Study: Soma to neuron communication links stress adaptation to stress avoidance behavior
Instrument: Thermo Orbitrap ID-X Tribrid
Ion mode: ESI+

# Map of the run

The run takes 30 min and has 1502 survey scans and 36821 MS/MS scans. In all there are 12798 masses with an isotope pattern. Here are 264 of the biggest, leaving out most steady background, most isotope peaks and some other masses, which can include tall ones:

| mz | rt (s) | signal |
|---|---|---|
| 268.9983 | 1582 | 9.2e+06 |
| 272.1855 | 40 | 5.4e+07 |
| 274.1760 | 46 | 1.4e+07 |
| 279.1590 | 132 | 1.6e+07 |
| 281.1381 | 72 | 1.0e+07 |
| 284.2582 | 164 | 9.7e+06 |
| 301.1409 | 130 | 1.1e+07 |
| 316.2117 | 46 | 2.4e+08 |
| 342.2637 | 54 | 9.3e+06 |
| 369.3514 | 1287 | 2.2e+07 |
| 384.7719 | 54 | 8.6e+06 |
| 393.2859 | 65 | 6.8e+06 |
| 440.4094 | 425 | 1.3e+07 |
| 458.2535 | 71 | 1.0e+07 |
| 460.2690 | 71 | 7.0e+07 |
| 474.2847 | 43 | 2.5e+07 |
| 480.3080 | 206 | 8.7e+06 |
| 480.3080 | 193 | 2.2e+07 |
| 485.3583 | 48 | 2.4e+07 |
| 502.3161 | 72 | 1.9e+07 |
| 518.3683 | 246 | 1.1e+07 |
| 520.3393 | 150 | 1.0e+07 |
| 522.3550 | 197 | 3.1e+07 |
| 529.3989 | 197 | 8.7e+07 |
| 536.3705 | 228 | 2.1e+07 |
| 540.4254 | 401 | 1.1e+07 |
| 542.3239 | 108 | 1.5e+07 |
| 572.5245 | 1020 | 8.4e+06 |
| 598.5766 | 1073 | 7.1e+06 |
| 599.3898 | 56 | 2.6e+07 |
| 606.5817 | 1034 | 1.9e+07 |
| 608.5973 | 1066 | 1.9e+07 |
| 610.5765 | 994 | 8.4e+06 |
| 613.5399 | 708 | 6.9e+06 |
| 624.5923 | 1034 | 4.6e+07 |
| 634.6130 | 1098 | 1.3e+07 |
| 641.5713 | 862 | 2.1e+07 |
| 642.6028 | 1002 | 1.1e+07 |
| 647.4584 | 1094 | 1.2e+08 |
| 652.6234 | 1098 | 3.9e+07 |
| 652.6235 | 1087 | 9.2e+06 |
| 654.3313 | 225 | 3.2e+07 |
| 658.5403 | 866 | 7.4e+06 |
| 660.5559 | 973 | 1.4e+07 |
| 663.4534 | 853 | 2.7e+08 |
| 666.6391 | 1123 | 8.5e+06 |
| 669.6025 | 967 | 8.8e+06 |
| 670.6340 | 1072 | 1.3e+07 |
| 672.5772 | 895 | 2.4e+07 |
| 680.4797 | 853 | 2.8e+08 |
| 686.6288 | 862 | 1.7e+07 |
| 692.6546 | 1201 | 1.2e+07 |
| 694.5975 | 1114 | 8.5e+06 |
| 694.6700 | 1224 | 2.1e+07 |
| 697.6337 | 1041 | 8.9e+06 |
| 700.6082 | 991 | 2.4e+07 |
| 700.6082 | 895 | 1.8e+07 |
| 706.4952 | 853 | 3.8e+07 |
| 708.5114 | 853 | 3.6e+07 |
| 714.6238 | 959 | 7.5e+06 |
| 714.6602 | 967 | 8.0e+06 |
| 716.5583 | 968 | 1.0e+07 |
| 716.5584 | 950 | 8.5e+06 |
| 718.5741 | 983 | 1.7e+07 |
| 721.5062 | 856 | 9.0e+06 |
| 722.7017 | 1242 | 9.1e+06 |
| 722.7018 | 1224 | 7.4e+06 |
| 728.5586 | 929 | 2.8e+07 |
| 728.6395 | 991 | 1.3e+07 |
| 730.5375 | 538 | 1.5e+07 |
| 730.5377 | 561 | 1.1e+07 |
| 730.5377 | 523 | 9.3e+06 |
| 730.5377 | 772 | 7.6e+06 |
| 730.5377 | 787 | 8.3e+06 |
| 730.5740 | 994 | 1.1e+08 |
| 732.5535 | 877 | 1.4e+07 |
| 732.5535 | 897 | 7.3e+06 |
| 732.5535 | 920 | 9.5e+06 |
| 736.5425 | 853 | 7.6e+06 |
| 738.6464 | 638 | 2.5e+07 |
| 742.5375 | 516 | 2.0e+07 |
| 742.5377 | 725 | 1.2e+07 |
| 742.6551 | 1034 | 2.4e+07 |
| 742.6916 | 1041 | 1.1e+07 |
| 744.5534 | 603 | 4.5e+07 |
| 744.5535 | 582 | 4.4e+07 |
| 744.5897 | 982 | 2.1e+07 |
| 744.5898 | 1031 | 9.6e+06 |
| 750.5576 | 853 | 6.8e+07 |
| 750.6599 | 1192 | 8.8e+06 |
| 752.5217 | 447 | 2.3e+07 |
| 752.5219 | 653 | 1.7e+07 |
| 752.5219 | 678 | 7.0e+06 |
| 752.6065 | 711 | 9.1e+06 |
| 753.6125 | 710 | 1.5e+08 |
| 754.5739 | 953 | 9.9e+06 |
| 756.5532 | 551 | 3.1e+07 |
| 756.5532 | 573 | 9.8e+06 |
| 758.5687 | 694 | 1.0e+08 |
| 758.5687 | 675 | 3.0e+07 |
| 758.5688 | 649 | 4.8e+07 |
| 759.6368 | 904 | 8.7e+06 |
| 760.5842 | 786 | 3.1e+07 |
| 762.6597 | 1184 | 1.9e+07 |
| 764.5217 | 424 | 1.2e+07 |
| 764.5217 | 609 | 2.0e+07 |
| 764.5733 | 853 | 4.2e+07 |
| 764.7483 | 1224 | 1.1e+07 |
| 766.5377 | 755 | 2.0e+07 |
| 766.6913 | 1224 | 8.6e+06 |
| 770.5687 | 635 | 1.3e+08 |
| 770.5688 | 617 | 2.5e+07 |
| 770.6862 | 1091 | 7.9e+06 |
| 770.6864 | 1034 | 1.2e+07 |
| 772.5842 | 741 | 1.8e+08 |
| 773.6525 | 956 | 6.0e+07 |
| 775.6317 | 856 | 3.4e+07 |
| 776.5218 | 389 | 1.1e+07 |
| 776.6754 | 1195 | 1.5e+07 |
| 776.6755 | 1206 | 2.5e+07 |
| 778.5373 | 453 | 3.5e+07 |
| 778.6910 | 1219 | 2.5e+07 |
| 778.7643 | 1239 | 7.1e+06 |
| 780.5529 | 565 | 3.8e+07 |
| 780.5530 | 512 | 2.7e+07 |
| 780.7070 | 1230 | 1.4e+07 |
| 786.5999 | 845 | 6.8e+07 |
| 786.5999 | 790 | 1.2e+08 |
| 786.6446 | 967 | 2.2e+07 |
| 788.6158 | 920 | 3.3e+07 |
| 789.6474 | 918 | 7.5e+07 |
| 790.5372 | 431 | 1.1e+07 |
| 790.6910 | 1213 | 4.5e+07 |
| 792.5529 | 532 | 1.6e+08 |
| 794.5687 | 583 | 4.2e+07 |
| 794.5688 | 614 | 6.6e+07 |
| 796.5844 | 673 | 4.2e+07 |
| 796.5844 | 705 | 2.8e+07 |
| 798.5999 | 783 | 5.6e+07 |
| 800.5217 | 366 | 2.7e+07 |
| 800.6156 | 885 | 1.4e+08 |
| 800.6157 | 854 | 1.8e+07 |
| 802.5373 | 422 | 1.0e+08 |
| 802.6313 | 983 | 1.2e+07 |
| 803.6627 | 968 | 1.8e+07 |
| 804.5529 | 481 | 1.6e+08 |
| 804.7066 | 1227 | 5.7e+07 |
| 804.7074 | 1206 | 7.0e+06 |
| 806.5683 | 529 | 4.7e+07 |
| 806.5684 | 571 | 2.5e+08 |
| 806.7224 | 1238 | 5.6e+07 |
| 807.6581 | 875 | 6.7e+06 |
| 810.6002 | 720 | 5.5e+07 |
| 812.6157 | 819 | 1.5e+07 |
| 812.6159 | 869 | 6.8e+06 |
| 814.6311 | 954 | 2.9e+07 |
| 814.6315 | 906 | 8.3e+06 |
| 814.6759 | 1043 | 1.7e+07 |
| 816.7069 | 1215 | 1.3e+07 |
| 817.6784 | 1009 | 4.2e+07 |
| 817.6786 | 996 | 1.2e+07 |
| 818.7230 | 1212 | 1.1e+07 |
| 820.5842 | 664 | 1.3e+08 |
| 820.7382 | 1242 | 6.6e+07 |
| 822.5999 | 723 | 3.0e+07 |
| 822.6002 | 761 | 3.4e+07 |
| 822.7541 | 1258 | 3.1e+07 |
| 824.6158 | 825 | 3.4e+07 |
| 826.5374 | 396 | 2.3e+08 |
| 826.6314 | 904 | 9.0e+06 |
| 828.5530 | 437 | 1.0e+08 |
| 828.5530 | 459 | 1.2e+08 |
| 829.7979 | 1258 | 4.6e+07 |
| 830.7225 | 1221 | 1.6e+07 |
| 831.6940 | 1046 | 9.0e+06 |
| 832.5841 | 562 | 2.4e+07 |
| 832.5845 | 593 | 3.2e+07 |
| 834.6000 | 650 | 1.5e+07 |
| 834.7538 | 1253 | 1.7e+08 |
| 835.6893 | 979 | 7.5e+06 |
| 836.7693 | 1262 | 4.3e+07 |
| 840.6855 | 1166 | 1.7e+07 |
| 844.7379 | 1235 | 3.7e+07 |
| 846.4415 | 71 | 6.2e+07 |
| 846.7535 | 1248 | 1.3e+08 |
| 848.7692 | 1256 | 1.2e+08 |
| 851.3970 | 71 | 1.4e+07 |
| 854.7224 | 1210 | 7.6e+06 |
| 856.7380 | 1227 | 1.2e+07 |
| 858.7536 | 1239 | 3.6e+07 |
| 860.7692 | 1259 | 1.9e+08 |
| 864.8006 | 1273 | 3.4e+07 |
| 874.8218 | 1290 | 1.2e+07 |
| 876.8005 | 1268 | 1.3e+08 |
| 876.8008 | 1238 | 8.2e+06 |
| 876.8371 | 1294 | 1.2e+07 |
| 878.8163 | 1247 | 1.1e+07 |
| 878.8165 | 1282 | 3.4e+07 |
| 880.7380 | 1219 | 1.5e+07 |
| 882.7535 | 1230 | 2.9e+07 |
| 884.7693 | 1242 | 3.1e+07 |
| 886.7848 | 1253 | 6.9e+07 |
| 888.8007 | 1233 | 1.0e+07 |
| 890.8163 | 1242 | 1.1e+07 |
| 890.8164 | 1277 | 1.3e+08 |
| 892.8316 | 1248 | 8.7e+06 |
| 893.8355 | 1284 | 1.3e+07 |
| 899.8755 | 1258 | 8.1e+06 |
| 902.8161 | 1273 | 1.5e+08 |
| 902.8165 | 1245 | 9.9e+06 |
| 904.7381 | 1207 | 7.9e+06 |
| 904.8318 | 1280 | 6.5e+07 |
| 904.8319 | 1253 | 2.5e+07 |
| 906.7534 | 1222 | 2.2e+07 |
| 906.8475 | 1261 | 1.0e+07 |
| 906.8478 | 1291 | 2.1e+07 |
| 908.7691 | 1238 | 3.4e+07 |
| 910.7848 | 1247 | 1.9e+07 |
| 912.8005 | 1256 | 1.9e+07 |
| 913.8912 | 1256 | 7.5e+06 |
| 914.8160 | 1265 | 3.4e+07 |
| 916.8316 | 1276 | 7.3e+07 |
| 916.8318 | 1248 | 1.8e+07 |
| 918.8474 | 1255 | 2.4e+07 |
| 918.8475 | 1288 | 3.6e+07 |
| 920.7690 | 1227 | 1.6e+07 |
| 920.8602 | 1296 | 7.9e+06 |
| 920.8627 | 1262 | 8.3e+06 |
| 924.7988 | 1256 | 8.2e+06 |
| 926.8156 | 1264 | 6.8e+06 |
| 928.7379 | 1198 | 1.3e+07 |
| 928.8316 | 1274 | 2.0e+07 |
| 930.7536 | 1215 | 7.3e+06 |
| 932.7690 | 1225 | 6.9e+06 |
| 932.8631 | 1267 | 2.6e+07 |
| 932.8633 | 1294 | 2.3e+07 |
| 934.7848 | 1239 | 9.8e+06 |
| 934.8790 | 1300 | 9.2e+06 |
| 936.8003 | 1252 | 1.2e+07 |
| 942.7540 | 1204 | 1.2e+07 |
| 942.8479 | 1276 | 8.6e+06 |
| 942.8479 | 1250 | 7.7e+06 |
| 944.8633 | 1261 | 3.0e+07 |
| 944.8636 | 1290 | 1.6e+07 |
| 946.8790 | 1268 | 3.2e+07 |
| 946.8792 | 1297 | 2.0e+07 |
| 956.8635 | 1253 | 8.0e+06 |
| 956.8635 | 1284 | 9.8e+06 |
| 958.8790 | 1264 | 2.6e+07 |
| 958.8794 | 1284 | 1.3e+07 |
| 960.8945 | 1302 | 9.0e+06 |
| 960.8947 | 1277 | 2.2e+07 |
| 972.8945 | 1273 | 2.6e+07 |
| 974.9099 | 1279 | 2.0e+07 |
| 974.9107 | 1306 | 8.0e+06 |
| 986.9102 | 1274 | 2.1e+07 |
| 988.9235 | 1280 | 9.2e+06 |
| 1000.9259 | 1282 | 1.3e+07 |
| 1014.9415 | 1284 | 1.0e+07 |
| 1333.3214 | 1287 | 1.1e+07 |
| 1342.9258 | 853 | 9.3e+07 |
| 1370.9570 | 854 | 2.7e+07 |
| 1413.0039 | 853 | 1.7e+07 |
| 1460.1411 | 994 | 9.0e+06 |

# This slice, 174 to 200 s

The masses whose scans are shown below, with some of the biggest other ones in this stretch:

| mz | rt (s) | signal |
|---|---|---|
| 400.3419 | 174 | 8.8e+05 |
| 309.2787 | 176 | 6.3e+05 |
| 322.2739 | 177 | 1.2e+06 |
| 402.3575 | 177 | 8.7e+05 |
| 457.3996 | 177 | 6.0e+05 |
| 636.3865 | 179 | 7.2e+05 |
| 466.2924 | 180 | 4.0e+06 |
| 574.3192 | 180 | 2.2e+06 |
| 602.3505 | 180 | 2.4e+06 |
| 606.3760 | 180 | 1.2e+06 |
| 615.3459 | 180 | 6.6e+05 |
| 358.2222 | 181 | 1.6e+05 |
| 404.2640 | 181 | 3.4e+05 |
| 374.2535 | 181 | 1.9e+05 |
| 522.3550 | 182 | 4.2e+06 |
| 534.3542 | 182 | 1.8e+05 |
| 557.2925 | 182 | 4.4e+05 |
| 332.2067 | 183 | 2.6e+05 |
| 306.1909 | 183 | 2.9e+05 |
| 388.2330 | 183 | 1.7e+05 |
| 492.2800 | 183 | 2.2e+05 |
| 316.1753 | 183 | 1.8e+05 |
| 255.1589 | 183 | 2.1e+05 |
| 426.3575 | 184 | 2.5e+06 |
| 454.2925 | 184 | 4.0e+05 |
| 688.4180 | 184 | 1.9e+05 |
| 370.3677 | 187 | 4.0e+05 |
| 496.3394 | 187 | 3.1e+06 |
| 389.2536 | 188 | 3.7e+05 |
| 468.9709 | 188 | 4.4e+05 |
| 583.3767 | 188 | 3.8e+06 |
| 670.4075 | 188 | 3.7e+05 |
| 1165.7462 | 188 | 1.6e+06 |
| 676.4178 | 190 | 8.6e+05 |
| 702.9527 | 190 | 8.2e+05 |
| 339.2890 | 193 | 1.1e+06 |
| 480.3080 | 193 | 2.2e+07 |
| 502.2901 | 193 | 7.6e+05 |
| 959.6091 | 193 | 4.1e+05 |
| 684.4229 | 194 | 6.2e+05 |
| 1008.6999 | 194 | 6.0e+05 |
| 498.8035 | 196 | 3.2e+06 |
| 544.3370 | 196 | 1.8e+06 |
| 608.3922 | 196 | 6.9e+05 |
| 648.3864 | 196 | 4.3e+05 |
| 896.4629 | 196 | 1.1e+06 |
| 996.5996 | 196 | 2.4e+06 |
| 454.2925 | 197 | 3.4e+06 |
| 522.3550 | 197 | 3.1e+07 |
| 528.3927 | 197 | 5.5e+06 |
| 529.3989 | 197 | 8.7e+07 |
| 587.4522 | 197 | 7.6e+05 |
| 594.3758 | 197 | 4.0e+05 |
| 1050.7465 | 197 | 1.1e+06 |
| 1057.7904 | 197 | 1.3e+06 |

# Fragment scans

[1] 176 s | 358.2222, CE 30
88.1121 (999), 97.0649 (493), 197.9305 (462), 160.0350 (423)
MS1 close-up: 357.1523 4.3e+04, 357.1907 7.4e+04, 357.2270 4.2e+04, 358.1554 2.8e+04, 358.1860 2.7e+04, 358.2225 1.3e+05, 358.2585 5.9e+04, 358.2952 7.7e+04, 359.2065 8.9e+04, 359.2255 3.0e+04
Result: Tentative composition C18H32NO6+. This ion alone may not settle the call. The spectrum may be mixed.
Peak formulas, by exact mass:
88.1121 C5H14N+
97.0649 C6H9O+

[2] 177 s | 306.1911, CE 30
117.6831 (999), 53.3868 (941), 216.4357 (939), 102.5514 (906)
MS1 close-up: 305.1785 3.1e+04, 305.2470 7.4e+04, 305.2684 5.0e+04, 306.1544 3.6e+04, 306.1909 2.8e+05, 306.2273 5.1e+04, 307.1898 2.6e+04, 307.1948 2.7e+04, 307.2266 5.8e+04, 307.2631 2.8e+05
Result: Tentative composition C14H28NO6+. A better scan would help confirm this. Some main peaks are unassigned, so the spectrum may be mixed.

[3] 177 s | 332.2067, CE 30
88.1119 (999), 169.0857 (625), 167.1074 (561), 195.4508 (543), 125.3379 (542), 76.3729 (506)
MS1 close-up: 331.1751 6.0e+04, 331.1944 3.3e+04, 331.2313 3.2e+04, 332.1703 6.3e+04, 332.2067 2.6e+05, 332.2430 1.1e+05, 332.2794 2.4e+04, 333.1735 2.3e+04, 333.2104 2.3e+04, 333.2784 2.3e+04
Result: Tentative composition C16H30NO6+.

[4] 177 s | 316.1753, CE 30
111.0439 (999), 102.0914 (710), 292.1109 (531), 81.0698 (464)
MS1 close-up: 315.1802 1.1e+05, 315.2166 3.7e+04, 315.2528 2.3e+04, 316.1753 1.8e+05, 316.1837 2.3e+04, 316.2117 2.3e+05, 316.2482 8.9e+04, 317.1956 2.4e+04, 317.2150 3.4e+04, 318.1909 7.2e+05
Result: The ion is C15H26NO6+. A better scan would help confirm this. The spectrum may be mixed.
Peak formulas, by exact mass:
81.0698 C6H9+
102.0914 C5H12NO+
111.0439 C6H7O2+

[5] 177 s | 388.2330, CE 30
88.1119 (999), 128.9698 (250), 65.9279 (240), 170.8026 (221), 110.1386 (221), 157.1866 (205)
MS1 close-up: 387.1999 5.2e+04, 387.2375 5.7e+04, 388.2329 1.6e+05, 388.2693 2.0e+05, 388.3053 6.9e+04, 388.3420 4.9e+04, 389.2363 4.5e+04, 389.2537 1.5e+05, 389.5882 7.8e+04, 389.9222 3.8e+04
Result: Tentative composition C19H34NO7+. This ion alone may not settle the call. Some main peaks are unassigned, so the spectrum may be mixed. The spectrum may be mixed.

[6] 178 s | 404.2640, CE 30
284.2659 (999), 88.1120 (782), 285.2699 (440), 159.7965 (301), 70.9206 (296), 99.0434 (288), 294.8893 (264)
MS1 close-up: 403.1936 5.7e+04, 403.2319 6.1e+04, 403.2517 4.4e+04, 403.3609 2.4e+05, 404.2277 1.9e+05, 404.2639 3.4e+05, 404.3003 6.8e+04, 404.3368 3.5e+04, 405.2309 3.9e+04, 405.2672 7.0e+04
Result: Tentative composition C20H38NO7+. A better scan would help confirm this. Some main peaks are unassigned, so the spectrum may be mixed.

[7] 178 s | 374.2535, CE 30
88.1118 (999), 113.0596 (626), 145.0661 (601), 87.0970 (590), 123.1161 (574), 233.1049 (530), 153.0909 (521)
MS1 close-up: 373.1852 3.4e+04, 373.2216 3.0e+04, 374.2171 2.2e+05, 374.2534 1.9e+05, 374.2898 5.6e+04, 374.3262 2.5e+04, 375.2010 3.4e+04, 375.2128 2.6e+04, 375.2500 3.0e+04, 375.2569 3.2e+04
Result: Tentative composition C19H36NO6+. A better scan would help confirm this. The spectrum may be mixed.
Peak formulas, by exact mass:
88.1118 C5H14N+
113.0596 C6H9O2+
123.1161 C9H15+
153.0909 C9H13O2+

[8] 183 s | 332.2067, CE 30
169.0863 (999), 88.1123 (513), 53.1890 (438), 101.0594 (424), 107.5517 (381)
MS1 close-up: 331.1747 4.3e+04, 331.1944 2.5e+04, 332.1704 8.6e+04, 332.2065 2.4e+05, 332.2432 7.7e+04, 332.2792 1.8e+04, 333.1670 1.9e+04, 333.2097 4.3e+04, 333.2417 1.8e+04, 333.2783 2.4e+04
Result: Tentative composition C16H30NO6+. A better scan would help confirm this.
Peak formulas, by exact mass:
88.1123 C5H14N+
101.0594 C5H9O2+
169.0863 C9H13O3+

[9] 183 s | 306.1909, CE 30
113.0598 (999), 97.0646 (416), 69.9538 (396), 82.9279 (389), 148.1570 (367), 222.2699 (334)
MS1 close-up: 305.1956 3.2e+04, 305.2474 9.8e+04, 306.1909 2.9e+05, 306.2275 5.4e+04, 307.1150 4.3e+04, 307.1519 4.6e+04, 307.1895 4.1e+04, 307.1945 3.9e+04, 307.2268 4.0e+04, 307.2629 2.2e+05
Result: Tentative composition C14H28NO6+. Some main peaks are unassigned, so the spectrum may be mixed.

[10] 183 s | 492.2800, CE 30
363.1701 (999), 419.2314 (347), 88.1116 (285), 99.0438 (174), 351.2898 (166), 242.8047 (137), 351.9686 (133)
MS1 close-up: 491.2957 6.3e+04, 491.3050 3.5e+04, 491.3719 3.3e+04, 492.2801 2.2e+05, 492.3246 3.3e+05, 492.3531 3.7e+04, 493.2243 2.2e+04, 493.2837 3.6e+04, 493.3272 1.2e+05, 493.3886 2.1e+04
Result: Fragments with one fitting formula: 99.0438 C5H7O2+, 88.1116 C5H14N+. The spectrum may be mixed.

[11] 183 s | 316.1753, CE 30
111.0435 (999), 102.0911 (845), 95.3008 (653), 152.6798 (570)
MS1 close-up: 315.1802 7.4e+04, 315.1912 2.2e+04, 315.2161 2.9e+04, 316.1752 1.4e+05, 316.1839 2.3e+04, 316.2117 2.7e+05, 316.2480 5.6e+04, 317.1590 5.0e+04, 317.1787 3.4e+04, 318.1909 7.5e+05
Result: Tentative composition C15H26NO6+. The spectrum may be mixed.
Peak formulas, by exact mass:
102.0911 C5H12NO+
111.0435 C6H7O2+

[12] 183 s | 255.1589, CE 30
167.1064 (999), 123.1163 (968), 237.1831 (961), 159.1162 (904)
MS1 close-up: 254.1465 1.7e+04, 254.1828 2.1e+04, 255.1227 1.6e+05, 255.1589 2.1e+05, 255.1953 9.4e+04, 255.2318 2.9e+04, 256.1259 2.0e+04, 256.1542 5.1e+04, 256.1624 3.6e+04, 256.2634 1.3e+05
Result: Tentative composition C14H23O4+. The spectrum may be mixed.
Peak formulas, by exact mass:
123.1163 C9H15+
159.1162 C12H15+
167.1064 C10H15O2+ (loss of C4H8O2)

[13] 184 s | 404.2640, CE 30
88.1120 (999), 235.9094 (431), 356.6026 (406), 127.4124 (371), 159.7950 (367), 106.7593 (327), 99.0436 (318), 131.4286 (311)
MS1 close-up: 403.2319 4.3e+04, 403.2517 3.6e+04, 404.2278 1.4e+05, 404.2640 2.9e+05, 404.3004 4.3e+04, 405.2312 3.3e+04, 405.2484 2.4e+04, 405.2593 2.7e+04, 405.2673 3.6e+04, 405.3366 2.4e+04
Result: Tentative composition C20H38NO7+. A better scan would help confirm this. Some main peaks are unassigned, so the spectrum may be mixed.

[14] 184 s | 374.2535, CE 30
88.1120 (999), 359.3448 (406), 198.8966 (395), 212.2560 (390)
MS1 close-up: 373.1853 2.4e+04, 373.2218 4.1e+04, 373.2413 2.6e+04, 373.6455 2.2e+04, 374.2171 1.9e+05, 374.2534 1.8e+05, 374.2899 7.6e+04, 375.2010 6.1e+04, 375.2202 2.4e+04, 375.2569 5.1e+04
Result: Tentative composition C19H36NO6+. A better scan would help confirm this. Some main peaks are unassigned, so the spectrum may be mixed. The spectrum may be mixed.

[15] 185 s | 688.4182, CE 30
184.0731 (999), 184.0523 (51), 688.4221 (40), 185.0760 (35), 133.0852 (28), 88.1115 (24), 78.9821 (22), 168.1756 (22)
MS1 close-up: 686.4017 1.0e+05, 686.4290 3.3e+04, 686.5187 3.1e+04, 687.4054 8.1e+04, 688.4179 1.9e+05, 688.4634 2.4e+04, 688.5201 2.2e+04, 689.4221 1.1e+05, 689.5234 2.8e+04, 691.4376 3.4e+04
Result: C35H63NO10P+; most likely C35H62NO10P as [M+H]+. No structure assigned.
Peak formulas, by exact mass:
184.0731 C5H15NO4P+
688.4221 precursor

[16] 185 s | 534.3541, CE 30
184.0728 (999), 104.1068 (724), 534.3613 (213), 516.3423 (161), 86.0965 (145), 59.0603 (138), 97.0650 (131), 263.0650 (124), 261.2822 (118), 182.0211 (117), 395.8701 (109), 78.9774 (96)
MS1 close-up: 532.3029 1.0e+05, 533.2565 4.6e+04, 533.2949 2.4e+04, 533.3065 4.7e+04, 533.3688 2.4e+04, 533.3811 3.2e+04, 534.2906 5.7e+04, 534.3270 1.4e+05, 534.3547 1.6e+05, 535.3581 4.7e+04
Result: C27H53NO7P+; most likely C27H52NO7P as [M+H]+. No structure assigned. Likely class: Glycerophospholipids. The spectrum may be mixed.
Peak formulas, by exact mass:
86.0965 C5H12N+
97.0650 C6H9O+
104.1068 C5H14NO+
182.0211 C4H9NO5P+
184.0728 C5H15NO4P+
516.3423 C27H51NO6P+ (loss of H2O)

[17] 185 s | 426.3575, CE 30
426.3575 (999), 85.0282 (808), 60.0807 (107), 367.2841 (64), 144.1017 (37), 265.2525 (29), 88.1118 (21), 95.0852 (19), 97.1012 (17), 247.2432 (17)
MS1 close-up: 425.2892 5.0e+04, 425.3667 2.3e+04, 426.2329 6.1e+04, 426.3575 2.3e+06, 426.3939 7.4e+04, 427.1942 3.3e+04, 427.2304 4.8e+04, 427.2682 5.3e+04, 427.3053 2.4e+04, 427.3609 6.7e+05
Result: The ion is C25H48NO4+. Likely class: Fatty Acyls.
Peak formulas, by exact mass:
60.0807 C3H10N+
85.0282 C4H5O2+
144.1017 C7H14NO2+
367.2841 C22H39O4+ (loss of C3H9N)
426.3575 precursor

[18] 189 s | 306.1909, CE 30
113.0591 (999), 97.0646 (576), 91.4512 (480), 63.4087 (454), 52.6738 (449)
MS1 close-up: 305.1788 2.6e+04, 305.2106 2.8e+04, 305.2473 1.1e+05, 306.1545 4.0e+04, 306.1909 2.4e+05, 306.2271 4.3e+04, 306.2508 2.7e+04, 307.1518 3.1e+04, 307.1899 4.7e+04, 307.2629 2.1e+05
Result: The ion is C14H28NO6+. A better scan would help confirm this.
Peak formulas, by exact mass:
97.0646 C6H9O+
113.0591 C6H9O2+

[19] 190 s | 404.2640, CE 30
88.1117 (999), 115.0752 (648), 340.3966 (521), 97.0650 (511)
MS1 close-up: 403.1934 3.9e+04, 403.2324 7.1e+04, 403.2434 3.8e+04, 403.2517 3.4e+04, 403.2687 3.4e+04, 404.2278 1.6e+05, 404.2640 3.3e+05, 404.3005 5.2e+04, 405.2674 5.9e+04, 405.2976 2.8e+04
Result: Tentative composition C20H38NO7+. A better scan would help confirm this.
Peak formulas, by exact mass:
88.1117 C5H14N+
97.0650 C6H9O+
115.0752 C6H11O2+

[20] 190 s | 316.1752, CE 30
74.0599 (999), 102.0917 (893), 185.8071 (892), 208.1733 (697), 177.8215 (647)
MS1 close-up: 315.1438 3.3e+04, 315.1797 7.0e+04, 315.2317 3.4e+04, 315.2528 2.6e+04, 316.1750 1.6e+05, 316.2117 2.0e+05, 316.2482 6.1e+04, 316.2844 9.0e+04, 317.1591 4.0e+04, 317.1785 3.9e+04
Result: Tentative composition C15H26NO6+. A better scan would help confirm this. The spectrum may be mixed.

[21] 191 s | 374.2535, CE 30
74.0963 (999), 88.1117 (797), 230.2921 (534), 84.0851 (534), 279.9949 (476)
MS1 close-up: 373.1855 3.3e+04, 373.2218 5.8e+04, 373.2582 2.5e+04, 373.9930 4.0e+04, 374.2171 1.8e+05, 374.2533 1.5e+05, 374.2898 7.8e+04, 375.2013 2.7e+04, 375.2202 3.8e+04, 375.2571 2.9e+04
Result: Tentative composition C19H36NO6+. The spectrum may be mixed.
Peak formulas, by exact mass:
74.0963 C4H12N+
88.1117 C5H14N+

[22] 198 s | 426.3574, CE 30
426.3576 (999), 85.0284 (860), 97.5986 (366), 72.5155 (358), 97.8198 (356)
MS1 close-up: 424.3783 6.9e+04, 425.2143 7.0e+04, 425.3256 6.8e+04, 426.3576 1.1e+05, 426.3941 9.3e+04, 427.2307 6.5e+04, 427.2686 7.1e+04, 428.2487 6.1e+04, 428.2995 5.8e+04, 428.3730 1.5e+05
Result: The ion is C25H48NO4+. A better scan would help confirm this.

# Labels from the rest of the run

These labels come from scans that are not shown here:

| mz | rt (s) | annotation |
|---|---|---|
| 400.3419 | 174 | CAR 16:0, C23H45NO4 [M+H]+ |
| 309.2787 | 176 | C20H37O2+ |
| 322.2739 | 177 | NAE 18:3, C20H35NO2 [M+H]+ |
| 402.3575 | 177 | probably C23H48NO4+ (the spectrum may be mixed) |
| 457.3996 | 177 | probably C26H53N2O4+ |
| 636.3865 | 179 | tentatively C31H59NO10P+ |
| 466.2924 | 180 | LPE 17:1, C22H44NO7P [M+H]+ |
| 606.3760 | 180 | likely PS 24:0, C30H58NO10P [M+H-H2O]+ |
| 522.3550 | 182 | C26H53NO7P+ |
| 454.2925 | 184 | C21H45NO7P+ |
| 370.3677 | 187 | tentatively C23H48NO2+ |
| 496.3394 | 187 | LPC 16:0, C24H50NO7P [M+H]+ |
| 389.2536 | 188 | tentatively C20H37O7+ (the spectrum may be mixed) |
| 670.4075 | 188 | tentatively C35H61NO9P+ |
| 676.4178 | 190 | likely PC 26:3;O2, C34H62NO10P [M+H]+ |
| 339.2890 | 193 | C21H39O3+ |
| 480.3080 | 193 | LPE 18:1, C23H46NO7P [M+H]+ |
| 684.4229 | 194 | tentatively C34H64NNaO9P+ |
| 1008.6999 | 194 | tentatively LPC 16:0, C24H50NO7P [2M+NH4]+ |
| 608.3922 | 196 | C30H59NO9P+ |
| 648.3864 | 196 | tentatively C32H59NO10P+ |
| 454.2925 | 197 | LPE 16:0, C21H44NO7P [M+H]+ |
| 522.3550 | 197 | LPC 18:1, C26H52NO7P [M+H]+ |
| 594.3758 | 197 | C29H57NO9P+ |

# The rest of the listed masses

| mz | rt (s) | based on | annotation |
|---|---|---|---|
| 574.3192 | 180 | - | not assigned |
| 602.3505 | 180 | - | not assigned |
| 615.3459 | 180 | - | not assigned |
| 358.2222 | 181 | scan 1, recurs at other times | tentatively C18H32NO6+ (the spectrum may be mixed) (perhaps background, or a peak's tail) |
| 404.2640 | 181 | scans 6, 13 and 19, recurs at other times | tentatively C20H38NO7+ (the spectrum may be mixed) (perhaps background, or a peak's tail) |
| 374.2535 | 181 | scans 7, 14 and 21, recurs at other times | tentatively C19H36NO6+ (the spectrum may be mixed) (perhaps background, or a peak's tail) |
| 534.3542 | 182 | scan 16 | probably C27H52NO7P [M+H]+ (the spectrum may be mixed) |
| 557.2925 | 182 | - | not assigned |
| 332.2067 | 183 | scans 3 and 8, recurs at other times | tentatively C16H30NO6+ (perhaps background, or a peak's tail) |
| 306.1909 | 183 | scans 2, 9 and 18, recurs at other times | tentatively C14H28NO6+ (the spectrum may be mixed) (perhaps background, or a peak's tail) |
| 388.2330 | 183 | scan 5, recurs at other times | tentatively C19H34NO7+ (the spectrum may be mixed) (perhaps background, or a peak's tail) |
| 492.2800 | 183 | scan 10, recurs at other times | not assigned (perhaps background, or a peak's tail) |
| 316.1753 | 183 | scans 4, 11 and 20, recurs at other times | probably C15H26NO6+ (the spectrum may be mixed) (perhaps background, or a peak's tail) |
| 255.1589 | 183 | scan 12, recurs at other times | tentatively C14H23O4+ (the spectrum may be mixed) (perhaps background, or a peak's tail) |
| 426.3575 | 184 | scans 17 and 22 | C25H48NO4+ |
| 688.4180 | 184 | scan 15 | probably C35H62NO10P [M+H]+ |
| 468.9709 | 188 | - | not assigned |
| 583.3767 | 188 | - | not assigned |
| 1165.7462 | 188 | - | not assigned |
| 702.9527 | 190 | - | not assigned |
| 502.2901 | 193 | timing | probably [M+Na]+ of the molecule that gives 480.3080 (LPE 18:1) |
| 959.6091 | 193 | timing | probably [2M+H]+ of the molecule that gives 480.3080 (LPE 18:1) |
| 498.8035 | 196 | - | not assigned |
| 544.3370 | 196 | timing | probably [M+Na]+ of the molecule that gives 522.3550 (LPC 18:1) |
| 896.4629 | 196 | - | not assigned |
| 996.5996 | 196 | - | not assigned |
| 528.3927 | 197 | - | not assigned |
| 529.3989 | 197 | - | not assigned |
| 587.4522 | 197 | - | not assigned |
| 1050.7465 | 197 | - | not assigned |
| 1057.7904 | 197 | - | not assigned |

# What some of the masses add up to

- At 193 s, 3 masses probably come from one molecule, LPE 18:1 (C23H46NO7P): 480.3080 [M+H]+, 502.2901 [M+Na]+ and 959.6091 [2M+H]+.
- At 197 s, 2 masses probably come from one molecule, LPC 18:1 (C26H52NO7P): 522.3550 [M+H]+ and 544.3370 [M+Na]+.